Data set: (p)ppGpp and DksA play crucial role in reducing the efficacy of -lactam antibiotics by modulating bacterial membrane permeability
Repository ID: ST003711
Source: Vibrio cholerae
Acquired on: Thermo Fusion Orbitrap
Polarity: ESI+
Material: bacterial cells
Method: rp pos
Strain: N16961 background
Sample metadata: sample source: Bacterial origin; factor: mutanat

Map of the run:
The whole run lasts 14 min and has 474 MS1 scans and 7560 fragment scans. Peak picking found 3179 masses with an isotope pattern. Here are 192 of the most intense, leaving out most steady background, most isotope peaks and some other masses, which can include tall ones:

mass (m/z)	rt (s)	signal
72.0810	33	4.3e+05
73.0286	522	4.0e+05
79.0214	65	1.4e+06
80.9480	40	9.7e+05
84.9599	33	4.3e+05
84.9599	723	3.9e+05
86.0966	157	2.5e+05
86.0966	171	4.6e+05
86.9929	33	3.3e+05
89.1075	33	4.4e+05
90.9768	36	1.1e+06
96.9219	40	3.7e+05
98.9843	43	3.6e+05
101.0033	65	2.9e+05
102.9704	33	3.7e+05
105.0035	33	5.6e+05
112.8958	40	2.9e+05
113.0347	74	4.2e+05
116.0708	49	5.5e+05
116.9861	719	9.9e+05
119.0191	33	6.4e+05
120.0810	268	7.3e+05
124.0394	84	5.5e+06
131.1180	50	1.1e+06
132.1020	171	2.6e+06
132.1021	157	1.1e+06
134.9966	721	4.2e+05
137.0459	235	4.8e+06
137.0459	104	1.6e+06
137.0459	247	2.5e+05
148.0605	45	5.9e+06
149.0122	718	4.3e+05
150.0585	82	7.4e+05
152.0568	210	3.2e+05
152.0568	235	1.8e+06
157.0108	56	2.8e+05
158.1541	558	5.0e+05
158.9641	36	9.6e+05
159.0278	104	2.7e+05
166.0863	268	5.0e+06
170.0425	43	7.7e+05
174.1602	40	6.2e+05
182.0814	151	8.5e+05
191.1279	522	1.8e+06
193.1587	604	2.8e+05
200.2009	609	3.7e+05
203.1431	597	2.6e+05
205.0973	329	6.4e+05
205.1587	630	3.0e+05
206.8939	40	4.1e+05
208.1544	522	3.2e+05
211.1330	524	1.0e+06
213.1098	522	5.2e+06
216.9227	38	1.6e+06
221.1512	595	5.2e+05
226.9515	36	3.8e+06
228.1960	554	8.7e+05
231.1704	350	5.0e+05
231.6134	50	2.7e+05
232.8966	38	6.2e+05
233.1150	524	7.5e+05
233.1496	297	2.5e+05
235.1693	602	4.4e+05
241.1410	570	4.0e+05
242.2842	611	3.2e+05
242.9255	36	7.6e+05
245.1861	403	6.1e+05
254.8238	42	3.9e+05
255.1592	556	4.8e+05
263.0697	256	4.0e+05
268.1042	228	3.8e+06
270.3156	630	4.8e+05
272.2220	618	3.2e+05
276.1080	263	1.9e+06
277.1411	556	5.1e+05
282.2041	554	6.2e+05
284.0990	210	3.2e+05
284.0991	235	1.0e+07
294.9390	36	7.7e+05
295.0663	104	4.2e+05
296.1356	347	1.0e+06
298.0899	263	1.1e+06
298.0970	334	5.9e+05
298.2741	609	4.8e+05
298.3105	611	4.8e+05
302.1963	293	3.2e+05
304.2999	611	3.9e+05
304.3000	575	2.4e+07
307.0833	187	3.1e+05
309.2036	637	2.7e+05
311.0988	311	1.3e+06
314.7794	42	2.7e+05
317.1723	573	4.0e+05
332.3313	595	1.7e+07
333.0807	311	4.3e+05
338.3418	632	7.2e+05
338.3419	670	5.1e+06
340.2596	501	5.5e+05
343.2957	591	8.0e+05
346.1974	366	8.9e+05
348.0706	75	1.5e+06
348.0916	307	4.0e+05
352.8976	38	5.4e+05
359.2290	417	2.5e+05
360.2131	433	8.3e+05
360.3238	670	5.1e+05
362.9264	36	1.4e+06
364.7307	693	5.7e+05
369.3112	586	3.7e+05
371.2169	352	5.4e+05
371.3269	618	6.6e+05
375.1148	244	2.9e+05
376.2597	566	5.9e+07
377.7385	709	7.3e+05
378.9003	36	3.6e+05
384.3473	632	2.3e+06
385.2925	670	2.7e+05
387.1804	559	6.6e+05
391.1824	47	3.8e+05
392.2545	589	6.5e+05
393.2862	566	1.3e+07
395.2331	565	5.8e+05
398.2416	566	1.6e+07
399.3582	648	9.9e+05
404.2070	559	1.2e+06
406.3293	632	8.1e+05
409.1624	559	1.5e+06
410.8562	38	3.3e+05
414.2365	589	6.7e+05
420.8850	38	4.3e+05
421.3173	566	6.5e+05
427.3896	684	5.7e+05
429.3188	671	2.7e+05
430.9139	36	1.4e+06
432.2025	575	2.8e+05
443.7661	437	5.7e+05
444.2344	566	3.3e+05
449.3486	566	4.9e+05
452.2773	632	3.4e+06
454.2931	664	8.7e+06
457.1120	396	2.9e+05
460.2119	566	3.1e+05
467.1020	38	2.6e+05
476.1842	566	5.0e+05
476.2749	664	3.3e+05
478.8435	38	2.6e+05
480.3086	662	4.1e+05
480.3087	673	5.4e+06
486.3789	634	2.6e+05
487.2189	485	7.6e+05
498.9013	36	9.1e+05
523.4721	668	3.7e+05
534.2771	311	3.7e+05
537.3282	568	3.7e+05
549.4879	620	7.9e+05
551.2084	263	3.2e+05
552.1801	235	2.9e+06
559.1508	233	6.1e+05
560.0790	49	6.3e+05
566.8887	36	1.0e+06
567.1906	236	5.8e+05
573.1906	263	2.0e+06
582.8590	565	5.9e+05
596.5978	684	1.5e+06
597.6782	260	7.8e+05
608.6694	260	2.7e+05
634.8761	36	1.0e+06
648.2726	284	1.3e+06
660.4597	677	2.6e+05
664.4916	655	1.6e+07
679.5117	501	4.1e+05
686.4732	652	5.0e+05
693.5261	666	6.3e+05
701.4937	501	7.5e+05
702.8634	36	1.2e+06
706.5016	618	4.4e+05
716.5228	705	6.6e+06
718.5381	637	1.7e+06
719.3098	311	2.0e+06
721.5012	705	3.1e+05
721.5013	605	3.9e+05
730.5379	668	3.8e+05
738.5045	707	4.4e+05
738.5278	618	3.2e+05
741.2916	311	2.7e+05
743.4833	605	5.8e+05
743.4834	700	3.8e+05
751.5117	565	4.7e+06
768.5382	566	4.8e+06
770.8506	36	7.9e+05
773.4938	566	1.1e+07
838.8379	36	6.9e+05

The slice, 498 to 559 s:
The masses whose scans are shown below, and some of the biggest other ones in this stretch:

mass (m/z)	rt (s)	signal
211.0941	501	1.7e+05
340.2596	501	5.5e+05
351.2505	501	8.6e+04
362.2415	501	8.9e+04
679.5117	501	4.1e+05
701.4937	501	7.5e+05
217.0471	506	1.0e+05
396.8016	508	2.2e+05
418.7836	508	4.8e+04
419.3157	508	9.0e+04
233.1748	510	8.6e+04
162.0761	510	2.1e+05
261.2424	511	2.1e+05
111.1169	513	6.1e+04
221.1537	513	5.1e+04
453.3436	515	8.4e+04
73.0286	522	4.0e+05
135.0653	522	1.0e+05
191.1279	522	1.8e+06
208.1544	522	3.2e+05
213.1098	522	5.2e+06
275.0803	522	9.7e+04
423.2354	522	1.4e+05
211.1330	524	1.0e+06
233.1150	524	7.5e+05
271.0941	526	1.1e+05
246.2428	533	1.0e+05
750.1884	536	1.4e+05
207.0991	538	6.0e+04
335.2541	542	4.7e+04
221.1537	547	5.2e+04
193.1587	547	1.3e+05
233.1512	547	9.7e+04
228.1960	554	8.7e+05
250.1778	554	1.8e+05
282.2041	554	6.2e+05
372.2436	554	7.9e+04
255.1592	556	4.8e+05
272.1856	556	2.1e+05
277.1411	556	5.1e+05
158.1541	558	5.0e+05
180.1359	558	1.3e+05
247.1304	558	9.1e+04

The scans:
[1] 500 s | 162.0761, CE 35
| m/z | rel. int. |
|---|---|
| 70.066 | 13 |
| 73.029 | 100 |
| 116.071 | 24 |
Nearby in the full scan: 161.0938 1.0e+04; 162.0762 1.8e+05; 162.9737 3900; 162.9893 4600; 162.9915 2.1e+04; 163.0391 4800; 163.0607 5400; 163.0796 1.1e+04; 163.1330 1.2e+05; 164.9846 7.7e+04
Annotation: Composition C6H12NO4+; not identified further.
Annotated peaks:
  70.066 C4H8N+
  73.029 C3H5O2+
  116.071 C5H10NO2+

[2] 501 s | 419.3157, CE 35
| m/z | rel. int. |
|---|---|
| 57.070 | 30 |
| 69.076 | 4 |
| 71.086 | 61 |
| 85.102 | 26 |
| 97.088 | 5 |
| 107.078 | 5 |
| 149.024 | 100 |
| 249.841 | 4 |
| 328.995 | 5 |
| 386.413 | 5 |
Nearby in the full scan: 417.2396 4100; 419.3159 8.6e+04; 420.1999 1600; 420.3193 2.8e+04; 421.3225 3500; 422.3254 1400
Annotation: Ion C26H43O4+; neutral C26H42O4, RDBE 6; structure open.
Annotated peaks:
  57.070 C4H9+
  71.086 C5H11+
  85.102 C6H13+
  149.024 C8H5O3+

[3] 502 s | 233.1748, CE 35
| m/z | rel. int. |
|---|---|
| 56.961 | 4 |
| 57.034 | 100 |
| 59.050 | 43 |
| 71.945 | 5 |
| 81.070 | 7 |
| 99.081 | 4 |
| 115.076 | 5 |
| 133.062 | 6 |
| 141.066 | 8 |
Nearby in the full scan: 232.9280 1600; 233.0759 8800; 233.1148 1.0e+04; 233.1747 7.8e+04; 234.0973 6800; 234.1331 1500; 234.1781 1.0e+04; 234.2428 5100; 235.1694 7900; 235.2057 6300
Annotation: Composition C12H25O4+; not identified further.
Annotated peaks:
  57.034 C3H5O+
  59.050 C3H7O+
  81.070 C6H9+
  99.081 C6H11O+
  115.076 C6H11O2+
Ranked candidates:
  C=CCOCC(C)OCC(C)OCC(C)O as [M+H]+ 5%
  Tetrapropylene glycol, CC(O)COC(C)COC(C)COC(C)CO as [M+H-H2O]+ 5%
  something else 90%

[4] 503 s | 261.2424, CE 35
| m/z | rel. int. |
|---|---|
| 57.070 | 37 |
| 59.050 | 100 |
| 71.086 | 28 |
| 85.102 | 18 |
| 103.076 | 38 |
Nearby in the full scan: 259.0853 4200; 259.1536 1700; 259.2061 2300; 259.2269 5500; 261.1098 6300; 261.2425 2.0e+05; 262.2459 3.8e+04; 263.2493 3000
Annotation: C15H33O3+; most likely C15H32O3 as [M+H]+. No structure assigned.
Annotated peaks:
  57.070 C4H9+
  59.050 C3H7O+
  71.086 C5H11+
  85.102 C6H13+
  103.076 C5H11O2+
Ranked candidates for C15H32O3 [M+H]+:
  1-[2-(2-methoxyethoxy)ethoxy]decane, CCCCCCCCCCOCCOCCOC 45%
  something else 55%

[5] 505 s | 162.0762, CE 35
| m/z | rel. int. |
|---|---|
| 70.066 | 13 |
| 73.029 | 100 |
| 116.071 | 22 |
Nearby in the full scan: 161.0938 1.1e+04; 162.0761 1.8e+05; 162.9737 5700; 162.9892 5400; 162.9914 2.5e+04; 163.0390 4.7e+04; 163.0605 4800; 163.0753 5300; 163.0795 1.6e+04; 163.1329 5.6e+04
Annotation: Composition C6H12NO4+; not identified further.
Annotated peaks:
  70.066 C4H8N+
  73.029 C3H5O2+
  116.071 C5H10NO2+

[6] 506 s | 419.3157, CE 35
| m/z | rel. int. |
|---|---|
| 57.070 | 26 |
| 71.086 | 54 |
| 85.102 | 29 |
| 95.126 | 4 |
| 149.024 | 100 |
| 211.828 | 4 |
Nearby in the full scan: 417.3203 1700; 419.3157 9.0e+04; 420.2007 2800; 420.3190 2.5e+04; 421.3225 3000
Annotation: Level 4: C26H42O4 | [M+H]+.
Annotated peaks:
  57.070 C4H9+
  71.086 C5H11+
  85.102 C6H13+
  149.024 C8H5O3+

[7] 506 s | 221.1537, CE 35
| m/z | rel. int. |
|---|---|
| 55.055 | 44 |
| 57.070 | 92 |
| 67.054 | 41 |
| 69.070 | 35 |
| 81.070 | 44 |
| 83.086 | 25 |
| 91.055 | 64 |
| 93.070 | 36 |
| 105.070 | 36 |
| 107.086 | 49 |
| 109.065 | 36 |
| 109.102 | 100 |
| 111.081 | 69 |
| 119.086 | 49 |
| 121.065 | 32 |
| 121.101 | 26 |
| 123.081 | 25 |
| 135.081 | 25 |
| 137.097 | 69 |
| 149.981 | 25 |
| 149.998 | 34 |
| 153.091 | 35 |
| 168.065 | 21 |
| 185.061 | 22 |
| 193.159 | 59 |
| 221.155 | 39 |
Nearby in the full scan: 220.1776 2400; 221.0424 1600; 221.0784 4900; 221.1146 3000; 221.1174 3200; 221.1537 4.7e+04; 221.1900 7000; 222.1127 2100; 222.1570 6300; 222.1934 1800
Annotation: Composition C14H21O2+; not identified further.
Annotated peaks:
  55.055 C4H7+
  57.070 C4H9+
  67.054 C5H7+
  69.070 C5H9+
  81.070 C6H9+
  83.086 C6H11+
  91.055 C7H7+
  93.070 C7H9+
  105.070 C8H9+
  107.086 C8H11+
  109.065 C7H9O+
  109.102 C8H13+
  111.081 C7H11O+
  119.086 C9H11+
  121.065 C8H9O+
  121.101 C9H13+
  123.081 C8H11O+
  135.081 C9H11O+
  137.097 C9H13O+
  153.091 C9H13O2+
  193.159 C13H21O+
  221.155 precursor

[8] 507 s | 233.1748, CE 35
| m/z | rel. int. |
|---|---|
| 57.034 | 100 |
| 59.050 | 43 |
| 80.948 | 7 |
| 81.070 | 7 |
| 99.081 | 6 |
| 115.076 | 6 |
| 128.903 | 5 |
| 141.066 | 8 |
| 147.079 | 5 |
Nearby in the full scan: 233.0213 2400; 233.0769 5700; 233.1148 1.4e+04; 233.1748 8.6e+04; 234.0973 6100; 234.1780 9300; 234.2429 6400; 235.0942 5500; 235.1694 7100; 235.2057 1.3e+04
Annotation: Composition C12H25O4+; not identified further.
Annotated peaks:
  57.034 C3H5O+
  59.050 C3H7O+
  81.070 C6H9+
  99.081 C6H11O+
  115.076 C6H11O2+
Ranked candidates:
  C=CCOCC(C)OCC(C)OCC(C)O as [M+H]+ 5%
  Tetrapropylene glycol, CC(O)COC(C)COC(C)COC(C)CO as [M+H-H2O]+ 5%
  something else 90%

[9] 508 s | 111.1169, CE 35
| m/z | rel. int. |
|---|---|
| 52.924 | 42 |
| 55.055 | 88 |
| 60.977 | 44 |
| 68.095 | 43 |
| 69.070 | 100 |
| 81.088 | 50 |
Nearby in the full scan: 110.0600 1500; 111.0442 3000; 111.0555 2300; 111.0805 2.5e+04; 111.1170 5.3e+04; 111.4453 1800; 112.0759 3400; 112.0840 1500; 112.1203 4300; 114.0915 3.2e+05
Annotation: Composition C8H15+; not identified further.
Annotated peaks:
  55.055 C4H7+
  69.070 C5H9+
Ranked candidates:
  1-Octen-3-ol, C=CC(O)CCCCC as [M+H-H2O]+ 28%
  pent-3-en-2-ylcyclopropane, CC=CC(C)C1CC1 as [M+H]+ 4%
  1-methyl-2-propan-2-ylcyclobutene, CC1=C(C(C)C)CC1 as [M+H]+ 3%
  something else 65%

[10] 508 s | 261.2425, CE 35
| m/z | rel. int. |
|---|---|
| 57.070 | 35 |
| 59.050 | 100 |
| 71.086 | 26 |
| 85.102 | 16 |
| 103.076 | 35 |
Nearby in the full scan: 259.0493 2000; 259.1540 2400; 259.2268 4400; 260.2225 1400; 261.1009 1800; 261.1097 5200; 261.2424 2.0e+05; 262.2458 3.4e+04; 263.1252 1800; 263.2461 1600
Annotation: C15H33O3+; most likely C15H32O3 as [M+H]+. No structure assigned. Class: Organooxygen compounds.
Annotated peaks:
  57.070 C4H9+
  59.050 C3H7O+
  71.086 C5H11+
  85.102 C6H13+
  103.076 C5H11O2+
Ranked candidates for C15H32O3 [M+H]+:
  1-[2-(2-methoxyethoxy)ethoxy]decane, CCCCCCCCCCOCCOCCOC 45%
  something else 55%

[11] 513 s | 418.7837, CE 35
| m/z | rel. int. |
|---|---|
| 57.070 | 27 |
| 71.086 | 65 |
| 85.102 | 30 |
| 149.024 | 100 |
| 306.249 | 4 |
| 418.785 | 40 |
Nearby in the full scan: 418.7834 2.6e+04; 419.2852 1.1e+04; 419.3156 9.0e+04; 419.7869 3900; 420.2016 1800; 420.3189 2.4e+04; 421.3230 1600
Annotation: Fragments with one fitting formula: 85.102 C6H13+, 71.086 C5H11+, 57.070 C4H9+. No confident formula. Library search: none. The spectrum may be mixed.

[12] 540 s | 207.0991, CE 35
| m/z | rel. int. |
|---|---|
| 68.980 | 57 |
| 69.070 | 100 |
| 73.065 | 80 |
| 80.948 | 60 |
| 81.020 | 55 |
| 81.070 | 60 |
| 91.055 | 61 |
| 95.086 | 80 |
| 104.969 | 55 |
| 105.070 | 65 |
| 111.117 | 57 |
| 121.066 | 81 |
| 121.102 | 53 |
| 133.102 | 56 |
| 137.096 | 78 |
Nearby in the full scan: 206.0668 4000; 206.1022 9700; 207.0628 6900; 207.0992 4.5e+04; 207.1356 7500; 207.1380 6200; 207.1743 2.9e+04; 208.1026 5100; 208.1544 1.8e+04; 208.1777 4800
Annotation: Ion formula probably C10H16NaO3+. Another ion of the same compound would help confirm this. The spectrum may be mixed.
Annotated peaks:
  69.070 C5H9+
  73.065 C4H9O+
  81.070 C6H9+
  91.055 C7H7+
  95.086 C7H11+
  105.070 C8H9+
  111.117 C8H15+
  121.066 C8H9O+
  121.102 C9H13+
  133.102 C10H13+
  137.096 C9H13O+

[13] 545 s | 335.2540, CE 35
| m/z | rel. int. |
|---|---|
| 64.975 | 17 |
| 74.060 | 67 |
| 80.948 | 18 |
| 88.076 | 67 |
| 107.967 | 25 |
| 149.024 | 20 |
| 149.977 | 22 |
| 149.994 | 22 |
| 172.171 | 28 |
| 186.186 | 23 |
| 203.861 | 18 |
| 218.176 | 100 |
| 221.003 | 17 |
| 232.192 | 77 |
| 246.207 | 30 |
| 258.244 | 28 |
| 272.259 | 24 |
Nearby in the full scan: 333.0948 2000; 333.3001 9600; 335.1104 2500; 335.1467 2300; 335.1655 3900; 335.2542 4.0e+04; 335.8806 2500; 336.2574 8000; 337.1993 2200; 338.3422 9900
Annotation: Fragments with one fitting formula: 172.171 C10H22NO+, 88.076 C4H10NO+, 74.060 C3H8NO+. Ranked ion formulas (unconfirmed): C16H35N2O5+ 0.34. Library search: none.

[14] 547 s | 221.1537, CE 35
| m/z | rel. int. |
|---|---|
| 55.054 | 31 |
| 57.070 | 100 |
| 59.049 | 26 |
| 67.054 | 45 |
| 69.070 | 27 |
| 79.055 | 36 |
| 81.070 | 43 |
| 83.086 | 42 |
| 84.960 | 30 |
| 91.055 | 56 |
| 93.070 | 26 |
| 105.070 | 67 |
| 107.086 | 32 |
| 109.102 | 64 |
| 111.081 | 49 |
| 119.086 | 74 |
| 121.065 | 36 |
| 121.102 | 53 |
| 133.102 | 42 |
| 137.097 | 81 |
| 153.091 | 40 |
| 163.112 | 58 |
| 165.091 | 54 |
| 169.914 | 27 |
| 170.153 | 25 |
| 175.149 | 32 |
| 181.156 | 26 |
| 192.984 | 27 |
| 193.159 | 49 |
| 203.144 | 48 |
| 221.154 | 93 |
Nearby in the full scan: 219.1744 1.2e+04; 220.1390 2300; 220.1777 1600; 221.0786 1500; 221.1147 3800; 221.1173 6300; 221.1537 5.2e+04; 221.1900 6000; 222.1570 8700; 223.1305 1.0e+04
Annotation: Tentatively 2,6-Di-tert-butyl-1,4-benzoquinone, CC(C)(C)C1=CC(=O)C=C(C(C)(C)C)C1=O or a related isomer (C14H20O2, [M+H]+).
Annotated peaks:
  55.054 C4H7+
  57.070 C4H9+
  59.049 C3H7O+
  67.054 C5H7+
  69.070 C5H9+
  79.055 C6H7+
  81.070 C6H9+
  83.086 C6H11+
  91.055 C7H7+
  93.070 C7H9+
  105.070 C8H9+
  107.086 C8H11+
  109.102 C8H13+
  111.081 C7H11O+
  119.086 C9H11+
  121.065 C8H9O+
  121.102 C9H13+
  133.102 C10H13+
  137.097 C9H13O+
  153.091 C9H13O2+
  163.112 C11H15O+
  165.091 C10H13O2+
  175.149 C13H19+
  193.159 C13H21O+
  203.144 C14H19O+
  221.154 precursor
Ranked candidates for C14H20O2 [M+H]+:
  2,6-Di-tert-butyl-1,4-benzoquinone, CC(C)(C)C1=CC(=O)C=C(C(C)(C)C)C1=O 45%
  3,5-Di-tert-butyl-o-benzoquinone, CC(C)(C)C1=CC(=O)C(=O)C(C(C)(C)C)=C1 7%
  CC(C)(C)C1=CC(=O)C(C(C)(C)C)=CC1=O 7%
  O=C1C2(CCCCC2)C(=O)C12CCCCC2 3%
  something else 38%

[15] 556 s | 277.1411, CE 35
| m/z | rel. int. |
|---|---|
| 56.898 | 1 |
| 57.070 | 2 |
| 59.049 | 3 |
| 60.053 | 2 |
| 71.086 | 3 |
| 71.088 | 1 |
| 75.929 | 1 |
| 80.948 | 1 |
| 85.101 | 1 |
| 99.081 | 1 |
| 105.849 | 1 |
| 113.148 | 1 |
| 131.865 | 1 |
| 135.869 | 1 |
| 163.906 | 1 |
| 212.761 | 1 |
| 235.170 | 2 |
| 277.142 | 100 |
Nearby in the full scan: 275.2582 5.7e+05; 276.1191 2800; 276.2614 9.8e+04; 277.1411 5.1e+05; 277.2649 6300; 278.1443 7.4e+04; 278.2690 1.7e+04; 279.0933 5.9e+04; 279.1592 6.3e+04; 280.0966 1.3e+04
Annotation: Composition C14H22NaO4+; not identified further. Another ion of the same compound would help confirm this.

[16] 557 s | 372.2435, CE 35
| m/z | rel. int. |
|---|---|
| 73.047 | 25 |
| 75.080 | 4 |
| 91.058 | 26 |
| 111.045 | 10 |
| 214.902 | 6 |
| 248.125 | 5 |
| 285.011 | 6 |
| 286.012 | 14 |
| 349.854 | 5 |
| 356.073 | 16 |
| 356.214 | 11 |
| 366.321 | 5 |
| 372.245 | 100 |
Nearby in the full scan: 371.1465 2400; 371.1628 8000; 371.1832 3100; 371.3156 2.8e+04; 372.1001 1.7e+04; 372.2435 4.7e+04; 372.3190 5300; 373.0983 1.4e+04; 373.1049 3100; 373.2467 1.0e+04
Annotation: Composition C25H30N3+; not identified further.

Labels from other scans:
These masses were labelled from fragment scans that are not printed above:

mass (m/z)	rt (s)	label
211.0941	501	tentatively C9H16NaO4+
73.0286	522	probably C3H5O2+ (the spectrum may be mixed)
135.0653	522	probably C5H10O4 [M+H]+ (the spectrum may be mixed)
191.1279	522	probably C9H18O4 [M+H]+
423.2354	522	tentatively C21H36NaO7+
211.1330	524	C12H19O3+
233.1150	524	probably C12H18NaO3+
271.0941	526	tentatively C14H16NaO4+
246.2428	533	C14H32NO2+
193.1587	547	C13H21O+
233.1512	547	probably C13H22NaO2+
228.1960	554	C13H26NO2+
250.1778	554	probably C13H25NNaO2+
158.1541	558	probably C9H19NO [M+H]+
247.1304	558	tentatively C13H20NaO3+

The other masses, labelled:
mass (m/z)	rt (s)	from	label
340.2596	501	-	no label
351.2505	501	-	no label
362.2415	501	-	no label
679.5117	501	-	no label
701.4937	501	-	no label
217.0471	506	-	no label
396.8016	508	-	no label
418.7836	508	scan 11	no label
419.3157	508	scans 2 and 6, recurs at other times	probably C26H42O4 [M+H]+ (perhaps background, or a peak's tail)
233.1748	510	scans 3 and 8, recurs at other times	C12H25O4+ (perhaps background, or a peak's tail)
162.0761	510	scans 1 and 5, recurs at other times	C6H12NO4+ (perhaps background, or a peak's tail)
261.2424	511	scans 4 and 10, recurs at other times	probably C15H32O3 [M+H]+ (perhaps background, or a peak's tail)
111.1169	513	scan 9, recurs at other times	C8H15+ (perhaps background, or a peak's tail)
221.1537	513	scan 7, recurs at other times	C14H21O2+ (perhaps background, or a peak's tail)
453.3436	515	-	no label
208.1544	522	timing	probably [M+NH4]+ of the molecule that gives 191.1279 (C9H18O4)
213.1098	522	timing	probably [M+Na]+ of the molecule that gives 191.1279 (C9H18O4)
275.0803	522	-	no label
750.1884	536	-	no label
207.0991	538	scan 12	tentatively C10H16NaO3+ (the spectrum may be mixed)
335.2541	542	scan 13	no label
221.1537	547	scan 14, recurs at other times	tentatively 2,6-Di-tert-butyl-1,4-benzoquinone or an isomer, C14H20O2 [M+H]+, usually a lab contaminant (perhaps background, or a peak's tail)
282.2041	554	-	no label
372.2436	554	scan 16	probably C25H30N3+
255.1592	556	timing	probably [M+H]+ of the molecule that gives 277.1411 (C14H22O4)
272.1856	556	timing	probably [M+NH4]+ of the molecule that gives 277.1411 (C14H22O4)
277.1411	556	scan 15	probably C14H22NaO4+, which with 255.1592 and 272.1856 fits [M+Na]+ of C14H22O4
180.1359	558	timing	probably [M+Na]+ of the molecule that gives 158.1541 (C9H19NO)

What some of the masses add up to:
- At 522 s, 3 masses probably come from one molecule, C9H18O4: 191.1279 [M+H]+, 213.1098 [M+Na]+ and 208.1544 [M+NH4]+.
- At 556 s, 3 masses probably come from one molecule, C14H22O4: 277.1411 [M+Na]+, 255.1592 [M+H]+ and 272.1856 [M+NH4]+.
- At 558 s, 2 masses probably come from one molecule, C9H19NO: 158.1541 [M+H]+ and 180.1359 [M+Na]+.